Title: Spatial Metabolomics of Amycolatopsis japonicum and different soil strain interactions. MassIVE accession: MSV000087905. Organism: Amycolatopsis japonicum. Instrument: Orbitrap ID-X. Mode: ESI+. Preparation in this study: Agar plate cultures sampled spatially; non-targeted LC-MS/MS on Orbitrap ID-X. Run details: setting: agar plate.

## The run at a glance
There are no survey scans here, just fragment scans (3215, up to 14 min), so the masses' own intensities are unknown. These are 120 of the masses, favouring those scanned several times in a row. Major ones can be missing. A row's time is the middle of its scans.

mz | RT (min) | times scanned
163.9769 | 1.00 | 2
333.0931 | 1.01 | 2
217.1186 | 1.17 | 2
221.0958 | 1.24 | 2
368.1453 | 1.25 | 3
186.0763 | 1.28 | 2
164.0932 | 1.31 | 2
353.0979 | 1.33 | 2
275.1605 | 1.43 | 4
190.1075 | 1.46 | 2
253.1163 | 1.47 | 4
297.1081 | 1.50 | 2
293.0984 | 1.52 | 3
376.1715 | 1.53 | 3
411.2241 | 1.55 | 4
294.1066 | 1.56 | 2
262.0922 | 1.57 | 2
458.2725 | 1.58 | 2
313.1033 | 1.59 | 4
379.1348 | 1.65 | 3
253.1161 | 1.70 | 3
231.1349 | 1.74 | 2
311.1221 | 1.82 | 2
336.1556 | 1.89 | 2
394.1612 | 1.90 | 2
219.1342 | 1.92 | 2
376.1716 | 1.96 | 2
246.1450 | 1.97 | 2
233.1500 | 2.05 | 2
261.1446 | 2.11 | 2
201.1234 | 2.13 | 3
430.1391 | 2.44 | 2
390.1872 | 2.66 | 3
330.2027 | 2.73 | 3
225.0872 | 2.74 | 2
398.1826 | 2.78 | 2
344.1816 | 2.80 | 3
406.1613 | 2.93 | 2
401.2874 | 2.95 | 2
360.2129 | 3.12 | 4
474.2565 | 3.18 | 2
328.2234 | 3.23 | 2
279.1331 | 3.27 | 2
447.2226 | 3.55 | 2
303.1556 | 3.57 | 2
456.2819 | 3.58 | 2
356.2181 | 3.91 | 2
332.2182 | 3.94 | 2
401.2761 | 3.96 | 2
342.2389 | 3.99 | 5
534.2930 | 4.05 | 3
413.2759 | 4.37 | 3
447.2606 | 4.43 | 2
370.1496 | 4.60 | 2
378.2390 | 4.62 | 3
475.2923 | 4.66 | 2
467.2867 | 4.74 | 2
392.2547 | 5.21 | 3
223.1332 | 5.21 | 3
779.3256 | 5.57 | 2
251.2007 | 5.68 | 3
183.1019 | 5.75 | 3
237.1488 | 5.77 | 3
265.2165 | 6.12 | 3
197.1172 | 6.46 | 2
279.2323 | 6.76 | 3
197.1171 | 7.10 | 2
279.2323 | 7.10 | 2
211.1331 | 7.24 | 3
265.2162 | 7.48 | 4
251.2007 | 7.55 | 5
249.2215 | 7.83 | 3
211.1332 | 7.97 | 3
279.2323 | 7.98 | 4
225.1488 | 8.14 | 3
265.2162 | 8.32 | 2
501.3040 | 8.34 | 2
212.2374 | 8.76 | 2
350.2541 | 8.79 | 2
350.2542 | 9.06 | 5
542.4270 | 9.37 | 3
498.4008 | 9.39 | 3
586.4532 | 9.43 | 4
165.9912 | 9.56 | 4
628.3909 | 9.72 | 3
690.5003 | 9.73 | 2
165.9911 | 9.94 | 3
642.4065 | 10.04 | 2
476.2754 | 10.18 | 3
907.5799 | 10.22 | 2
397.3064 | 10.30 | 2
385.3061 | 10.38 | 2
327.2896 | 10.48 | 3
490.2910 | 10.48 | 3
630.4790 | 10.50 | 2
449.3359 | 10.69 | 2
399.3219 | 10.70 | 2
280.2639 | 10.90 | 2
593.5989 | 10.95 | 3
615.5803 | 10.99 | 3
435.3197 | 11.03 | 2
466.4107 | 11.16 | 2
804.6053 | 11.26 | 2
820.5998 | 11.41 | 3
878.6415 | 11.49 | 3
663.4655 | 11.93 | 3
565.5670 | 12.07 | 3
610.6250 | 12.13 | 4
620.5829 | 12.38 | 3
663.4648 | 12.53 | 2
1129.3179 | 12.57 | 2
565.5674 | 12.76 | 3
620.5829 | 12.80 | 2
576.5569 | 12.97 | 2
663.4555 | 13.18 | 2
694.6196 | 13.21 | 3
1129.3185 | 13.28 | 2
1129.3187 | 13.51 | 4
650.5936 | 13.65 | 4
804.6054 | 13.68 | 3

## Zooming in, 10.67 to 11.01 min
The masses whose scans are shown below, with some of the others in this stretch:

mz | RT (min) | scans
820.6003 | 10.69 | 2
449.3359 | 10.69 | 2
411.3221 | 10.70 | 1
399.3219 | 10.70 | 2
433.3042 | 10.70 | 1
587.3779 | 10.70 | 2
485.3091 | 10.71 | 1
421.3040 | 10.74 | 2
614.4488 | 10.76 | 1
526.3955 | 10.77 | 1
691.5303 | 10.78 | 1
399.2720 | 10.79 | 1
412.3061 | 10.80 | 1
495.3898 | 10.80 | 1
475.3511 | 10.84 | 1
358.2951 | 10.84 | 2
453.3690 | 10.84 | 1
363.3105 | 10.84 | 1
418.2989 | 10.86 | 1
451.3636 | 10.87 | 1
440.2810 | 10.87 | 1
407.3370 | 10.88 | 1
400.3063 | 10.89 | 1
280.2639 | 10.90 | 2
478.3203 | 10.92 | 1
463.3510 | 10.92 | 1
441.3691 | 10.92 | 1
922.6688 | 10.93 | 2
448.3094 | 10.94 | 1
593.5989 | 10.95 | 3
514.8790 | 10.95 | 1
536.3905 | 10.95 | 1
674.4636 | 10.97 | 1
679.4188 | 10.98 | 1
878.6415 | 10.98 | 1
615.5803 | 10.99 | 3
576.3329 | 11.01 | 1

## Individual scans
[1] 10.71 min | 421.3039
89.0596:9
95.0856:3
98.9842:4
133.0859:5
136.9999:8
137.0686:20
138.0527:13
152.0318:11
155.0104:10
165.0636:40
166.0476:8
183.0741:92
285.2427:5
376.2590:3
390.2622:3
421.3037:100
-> Tentatively 4-amino-2-(octadecanoylamino)-4-oxobutanoic acid, CCCCCCCCCCCCCCCCCC(=O)NC(CC(N)=O)C(=O)O or a related isomer (C22H42N2O4, [M+Na]+). Likely class: Carboxylic acids and derivatives.
Peak assignments:
137.0686 = C5H10N2NaO+
138.0527 = C5H9NNaO2+
152.0318 = C5H7NNaO3+
165.0636 = C6H10N2NaO2+
166.0476 = C6H9NNaO3+
183.0741 = C6H12N2NaO3+
285.2427 = C17H33O3+ loss of C5H9N2NaO
421.3037 = C22H42N2NaO4+ (precursor)
Possible structures for C22H42N2O4 [M+Na]+ (probability):
4-amino-2-(octadecanoylamino)-4-oxobutanoic acid, CCCCCCCCCCCCCCCCCC(=O)NC(CC(N)=O)C(=O)O (0.04)
5-amino-2-(heptadecanoylamino)-5-oxopentanoic acid, CCCCCCCCCCCCCCCCC(=O)NC(CCC(N)=O)C(=O)O (in silico) (0.04)
2-(hexadecanoylamino)-5-(methylamino)-5-oxopentanoic acid, CCCCCCCCCCCCCCCC(=O)NC(CCC(=O)NC)C(=O)O (0.03)
something else (0.89)

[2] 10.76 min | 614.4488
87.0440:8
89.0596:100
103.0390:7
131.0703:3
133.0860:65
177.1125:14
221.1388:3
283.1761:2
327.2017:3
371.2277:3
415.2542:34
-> Likely formula C30H60O11 ([M+NH4]+, ion C30H64NO11+).
Peak assignments:
87.0440 = C4H7O2+
89.0596 = C4H9O2+
103.0390 = C4H7O3+
133.0860 = C6H13O3+
177.1125 = C8H17O4+
415.2542 = C18H39O10+ loss of C12H25NO
Possible structures for C30H60O11 [M+NH4]+ (probability):
CCCCCCCCCCCOCCOCCOCCOCCOCCOCCOCCOCCOCCC(=O)O (in silico) (0.11)
CCCCCCCCCCCC(=O)OCCOCCOCCOCCOCCOCCOCCOCCOCCO (0.06)
CCCCCCCCCCCOCCOCCOCCOCCOCCOCCOCCOCCOCC(=O)OC (in silico) (0.06)
something else (0.77)

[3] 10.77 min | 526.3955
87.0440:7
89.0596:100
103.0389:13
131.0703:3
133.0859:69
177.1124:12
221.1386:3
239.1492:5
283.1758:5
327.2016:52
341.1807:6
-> Likely formula C26H52O9 ([M+NH4]+, ion C26H56NO9+).
Peak assignments:
87.0440 = C4H7O2+
89.0596 = C4H9O2+
103.0389 = C4H7O3+
133.0859 = C6H13O3+
177.1124 = C8H17O4+
239.1492 = C10H23O6+
283.1758 = C12H27O7+
327.2016 = C14H31O8+ loss of C12H25NO
341.1807 = C14H29O9+ loss of C12H27N

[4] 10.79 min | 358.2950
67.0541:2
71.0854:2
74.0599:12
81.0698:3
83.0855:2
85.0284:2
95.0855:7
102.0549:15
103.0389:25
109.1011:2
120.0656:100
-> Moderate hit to Thr-C16:0, CCCCCCCCCCCCCCCC(=O)NC(C(=O)O)C(C)O; C20H39NO4 as [M+H]+. The formula is firmer than the structure. The spectrum does not separate it from CCCCCCCCCCCCCCCC(=O)NC(CCO)C(=O)O.
Peak assignments:
67.0541 = C5H7+
71.0854 = C5H11+
74.0599 = C3H8NO+
81.0698 = C6H9+
83.0855 = C6H11+
95.0855 = C7H11+
102.0549 = C4H8NO2+
109.1011 = C8H13+
120.0656 = C4H10NO3+

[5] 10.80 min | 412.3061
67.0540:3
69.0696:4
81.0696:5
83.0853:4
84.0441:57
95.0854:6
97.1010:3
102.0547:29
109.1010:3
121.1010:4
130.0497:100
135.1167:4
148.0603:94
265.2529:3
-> Tentatively the lipid FA 18:1 amide of glutamic acid (C23H41NO5, [M+H]+).
Peak assignments:
81.0696 = C6H9+
84.0441 = C4H6NO+
95.0854 = C7H11+
102.0547 = C4H8NO2+
121.1010 = C9H13+
130.0497 = C5H8NO3+
148.0603 = C5H10NO4+

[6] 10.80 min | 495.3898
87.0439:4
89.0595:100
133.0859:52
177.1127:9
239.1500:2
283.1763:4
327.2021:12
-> Likely formula C26H54O8 ([M+H]+, ion C26H55O8+). Likely class: Organooxygen compounds.
Peak assignments:
89.0595 = C4H9O2+
133.0859 = C6H13O3+
177.1127 = C8H17O4+
327.2021 = C14H31O8+ loss of C12H24
Possible structures for C26H54O8 [M+H]+ (probability):
Dodecylheptaglycol, CCCCCCCCCCCCOCCOCCOCCOCCOCCOCCOCCO (0.45)
CCCCCCCC(CCCC)OCCOCCOCCOCCOCCOCCOCCO (0.04)
CCCCCCCCCCC(C)OCCOCCOCCOCCOCCOCCOCCO (in silico) (0.03)
something else (0.48)

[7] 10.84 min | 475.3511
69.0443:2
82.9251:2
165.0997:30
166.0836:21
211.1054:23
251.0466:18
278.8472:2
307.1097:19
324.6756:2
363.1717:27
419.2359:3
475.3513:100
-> Tentative composition C26H48N2NaO4+.
Peak assignments:
69.0443 = C3H5N2+
165.0997 = C7H14N2NaO+
166.0836 = C7H13NNaO2+
211.1054 = C8H16N2NaO3+
475.3513 = C26H48N2NaO4+ (precursor)

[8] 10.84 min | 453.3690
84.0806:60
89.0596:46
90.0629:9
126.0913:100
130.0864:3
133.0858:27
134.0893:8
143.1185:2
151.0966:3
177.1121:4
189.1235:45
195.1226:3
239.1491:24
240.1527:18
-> Likely formula C26H48N2O4 ([M+H]+, ion C26H49N2O4+). Likely class: Carboxylic acids and derivatives.
Peak assignments:
84.0806 = C5H10N+
126.0913 = C7H12NO+
189.1235 = C8H17N2O3+

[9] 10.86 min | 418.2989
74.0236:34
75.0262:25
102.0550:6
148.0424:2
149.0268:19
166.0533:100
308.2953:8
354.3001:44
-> Likely formula C22H43NO4S ([M+H]+, ion C22H44NO4S+).
Peak assignments:
74.0236 = C2H4NO2+
75.0262 = C3H7S+
102.0550 = C4H8NO2+
149.0268 = C5H9O3S+
166.0533 = C5H12NO3S+
308.2953 = C20H38NO+ loss of C2H6O3S
354.3001 = C21H40NO3+ loss of CH4OS

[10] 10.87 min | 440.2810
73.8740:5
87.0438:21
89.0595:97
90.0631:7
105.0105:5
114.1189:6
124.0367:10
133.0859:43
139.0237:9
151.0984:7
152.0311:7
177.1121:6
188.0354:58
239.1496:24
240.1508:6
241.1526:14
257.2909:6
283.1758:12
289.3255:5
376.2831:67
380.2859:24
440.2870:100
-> Elutes with scan 9, and together they fit one molecule, C22H43NO4S, as [M+H]+ there and [M+Na]+ here. From this scan alone: Small ions: 133.0859 C6H13O3+, 89.0595 C4H9O2+, 87.0438 C4H7O2+. Often a marker: 133.0859 (polyethylene glycol unit), 89.0595 (polyethylene glycol unit); isomers are possible.

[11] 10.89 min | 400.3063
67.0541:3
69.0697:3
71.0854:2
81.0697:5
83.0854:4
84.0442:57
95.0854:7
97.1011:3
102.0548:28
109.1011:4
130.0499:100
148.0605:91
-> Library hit: CCCCCCCCCCCCCCCCC(=O)NC(CCC(=O)O)C(=O)O; C22H41NO5; [M+H]+. Chain, branch and double-bond positions are not determined.
Peak assignments:
81.0697 = C6H9+
83.0854 = C6H11+
84.0442 = C4H6NO+
95.0854 = C7H11+
97.1011 = C7H13+
102.0548 = C4H8NO2+
109.1011 = C8H13+
130.0499 = C5H8NO3+
148.0605 = C5H10NO4+

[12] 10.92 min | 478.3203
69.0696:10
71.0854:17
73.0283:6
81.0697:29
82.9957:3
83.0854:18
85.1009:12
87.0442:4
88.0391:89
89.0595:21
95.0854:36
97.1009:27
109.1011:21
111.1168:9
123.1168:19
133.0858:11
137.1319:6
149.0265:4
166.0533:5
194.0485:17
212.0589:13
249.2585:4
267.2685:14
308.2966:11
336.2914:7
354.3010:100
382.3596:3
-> Likely formula C24H47NO6S ([M+H]+, ion C24H48NO6S+). Likely class: Carboxylic acids and derivatives.
Peak assignments:
69.0696 = C5H9+
71.0854 = C5H11+
73.0283 = C3H5O2+
81.0697 = C6H9+
83.0854 = C6H11+
85.1009 = C6H13+
87.0442 = C4H7O2+
88.0391 = C3H6NO2+
95.0854 = C7H11+
97.1009 = C7H13+
109.1011 = C8H13+
111.1168 = C8H15+
123.1168 = C9H15+
137.1319 = C10H17+
149.0265 = C5H9O3S+
166.0533 = C5H12NO3S+
194.0485 = C6H12NO4S+
212.0589 = C6H14NO5S+
249.2585 = C18H33+
267.2685 = C18H35O+
354.3010 = C21H40NO3+ loss of C3H8O3S

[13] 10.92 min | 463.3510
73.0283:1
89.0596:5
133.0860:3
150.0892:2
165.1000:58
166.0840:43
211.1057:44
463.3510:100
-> Tentative composition C25H48N2NaO4+.
Peak assignments:
165.1000 = C7H14N2NaO+
166.0840 = C7H13NNaO2+
211.1057 = C8H16N2NaO3+
463.3510 = C25H48N2NaO4+ (precursor)

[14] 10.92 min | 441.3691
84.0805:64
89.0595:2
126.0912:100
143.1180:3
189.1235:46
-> Likely formula C25H48N2O4 ([M+H]+, ion C25H49N2O4+).
Peak assignments:
84.0805 = C5H10N+
126.0912 = C7H12NO+
189.1235 = C8H17N2O3+
Possible structures for C25H48N2O4 [M+H]+ (probability):
CCCCCCCCCCCCCCCCC(=O)NC(CCCCNC(C)=O)C(=O)O (in silico) (0.11)
CCCCCCCCCCCCCCCCC(=O)NCCCCC(NC(C)=O)C(=O)O (in silico) (0.05)
something else (0.84)

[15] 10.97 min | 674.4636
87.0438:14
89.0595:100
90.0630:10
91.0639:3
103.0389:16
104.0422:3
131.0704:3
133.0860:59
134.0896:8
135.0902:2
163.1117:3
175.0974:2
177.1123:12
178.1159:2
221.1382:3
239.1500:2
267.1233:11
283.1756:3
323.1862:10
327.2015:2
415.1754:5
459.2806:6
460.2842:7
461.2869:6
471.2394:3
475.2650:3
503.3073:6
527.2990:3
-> Small ions: 133.0860 C6H13O3+, 103.0389 C4H7O3+, 89.0595 C4H9O2+, 87.0438 C4H7O2+. Often a marker: 133.0860 (polyethylene glycol unit), 89.0595 (polyethylene glycol unit); isomers are possible.

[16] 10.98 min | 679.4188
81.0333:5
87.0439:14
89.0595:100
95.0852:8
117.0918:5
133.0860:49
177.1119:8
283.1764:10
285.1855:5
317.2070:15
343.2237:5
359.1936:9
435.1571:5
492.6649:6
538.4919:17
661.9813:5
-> Small ions: 133.0860 C6H13O3+, 95.0852 C7H11+, 89.0595 C4H9O2+, 87.0439 C4H7O2+. Often a marker: 133.0860 (polyethylene glycol unit), 89.0595 (polyethylene glycol unit); isomers are possible.

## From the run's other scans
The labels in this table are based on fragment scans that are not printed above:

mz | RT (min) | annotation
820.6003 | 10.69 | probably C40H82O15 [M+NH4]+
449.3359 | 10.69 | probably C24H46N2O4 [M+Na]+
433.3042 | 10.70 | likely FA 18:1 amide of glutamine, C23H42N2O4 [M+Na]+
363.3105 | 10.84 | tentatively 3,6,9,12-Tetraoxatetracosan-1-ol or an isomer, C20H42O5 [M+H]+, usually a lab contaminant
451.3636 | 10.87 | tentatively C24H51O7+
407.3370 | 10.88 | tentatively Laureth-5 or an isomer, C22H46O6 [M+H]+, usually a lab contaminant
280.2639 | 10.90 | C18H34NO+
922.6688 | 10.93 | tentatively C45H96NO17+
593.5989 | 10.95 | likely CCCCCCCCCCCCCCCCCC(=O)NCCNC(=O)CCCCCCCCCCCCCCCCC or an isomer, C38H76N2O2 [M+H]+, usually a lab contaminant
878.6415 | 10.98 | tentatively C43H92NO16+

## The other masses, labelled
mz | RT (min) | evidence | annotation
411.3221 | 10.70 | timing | probably [M+H]+ of the molecule that gives 433.3042 (likely FA 18:1 amide of glutamine)
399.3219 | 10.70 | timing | probably [M+H]+ of the molecule that gives 421.3040 (C22H42N2O4)
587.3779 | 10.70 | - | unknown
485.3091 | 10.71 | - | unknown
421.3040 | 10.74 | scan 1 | tentatively 4-amino-2-(octadecanoylamino)-4-oxobutanoic acid or an isomer, C22H42N2O4 [M+Na]+
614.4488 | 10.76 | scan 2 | probably C30H60O11 [M+NH4]+
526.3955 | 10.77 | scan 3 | probably C26H52O9 [M+NH4]+
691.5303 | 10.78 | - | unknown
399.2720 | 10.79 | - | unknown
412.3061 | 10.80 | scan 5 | tentatively FA 18:1 amide of glutamic acid, C23H41NO5 [M+H]+
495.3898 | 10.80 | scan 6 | probably C26H54O8 [M+H]+
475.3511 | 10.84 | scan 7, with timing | probably [M+Na]+ of the molecule that gives 453.3690 (C26H48N2O4)
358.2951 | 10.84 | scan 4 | tentatively Thr-C16:0 or an isomer, C20H39NO4 [M+H]+
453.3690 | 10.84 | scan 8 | probably C26H48N2O4 [M+H]+
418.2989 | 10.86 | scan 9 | probably C22H43NO4S [M+H]+
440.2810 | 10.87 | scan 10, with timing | probably [M+Na]+ of the molecule that gives 418.2989 (C22H43NO4S)
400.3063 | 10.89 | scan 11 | putatively CCCCCCCCCCCCCCCCC(=O)NC(CCC(=O)O)C(=O)O or an isomer, C22H41NO5 [M+H]+
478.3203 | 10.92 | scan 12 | probably C24H47NO6S [M+H]+
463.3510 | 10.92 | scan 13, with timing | probably [M+Na]+ of the molecule that gives 441.3691 (C25H48N2O4)
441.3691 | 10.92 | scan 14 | probably C25H48N2O4 [M+H]+
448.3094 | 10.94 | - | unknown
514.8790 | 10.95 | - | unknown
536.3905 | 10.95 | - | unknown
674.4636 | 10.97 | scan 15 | unknown
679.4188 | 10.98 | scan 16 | unknown
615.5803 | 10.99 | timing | probably [M+Na]+ of the molecule that gives 593.5989 (C38H76N2O2), usually a lab contaminant
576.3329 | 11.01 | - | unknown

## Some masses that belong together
- At 10.70 min, 2 masses probably come from one molecule, likely FA 18:1 amide of glutamine (C23H42N2O4): 433.3042 [M+Na]+ and 411.3221 [M+H]+.
- At 10.74 min, 2 masses probably come from one molecule, tentatively 4-amino-2-(octadecanoylamino)-4-oxobutanoic acid or an isomer (C22H42N2O4): 421.3040 [M+Na]+ and 399.3219 [M+H]+.
- At 10.84 min, 2 masses probably come from one molecule, C26H48N2O4: 453.3690 [M+H]+ and 475.3511 [M+Na]+.
- At 10.86 min, 2 masses probably come from one molecule, C22H43NO4S: 418.2989 [M+H]+ and 440.2810 [M+Na]+.
- At 10.92 min, 2 masses probably come from one molecule, C25H48N2O4: 441.3691 [M+H]+ and 463.3510 [M+Na]+.
- At 10.95 min, 2 masses probably come from one molecule, likely CCCCCCCCCCCCCCCCCC(=O)NCCNC(=O)CCCCCCCCCCCCCCCCC or an isomer (C38H76N2O2), usually a lab contaminant: 593.5989 [M+H]+ and 615.5803 [M+Na]+.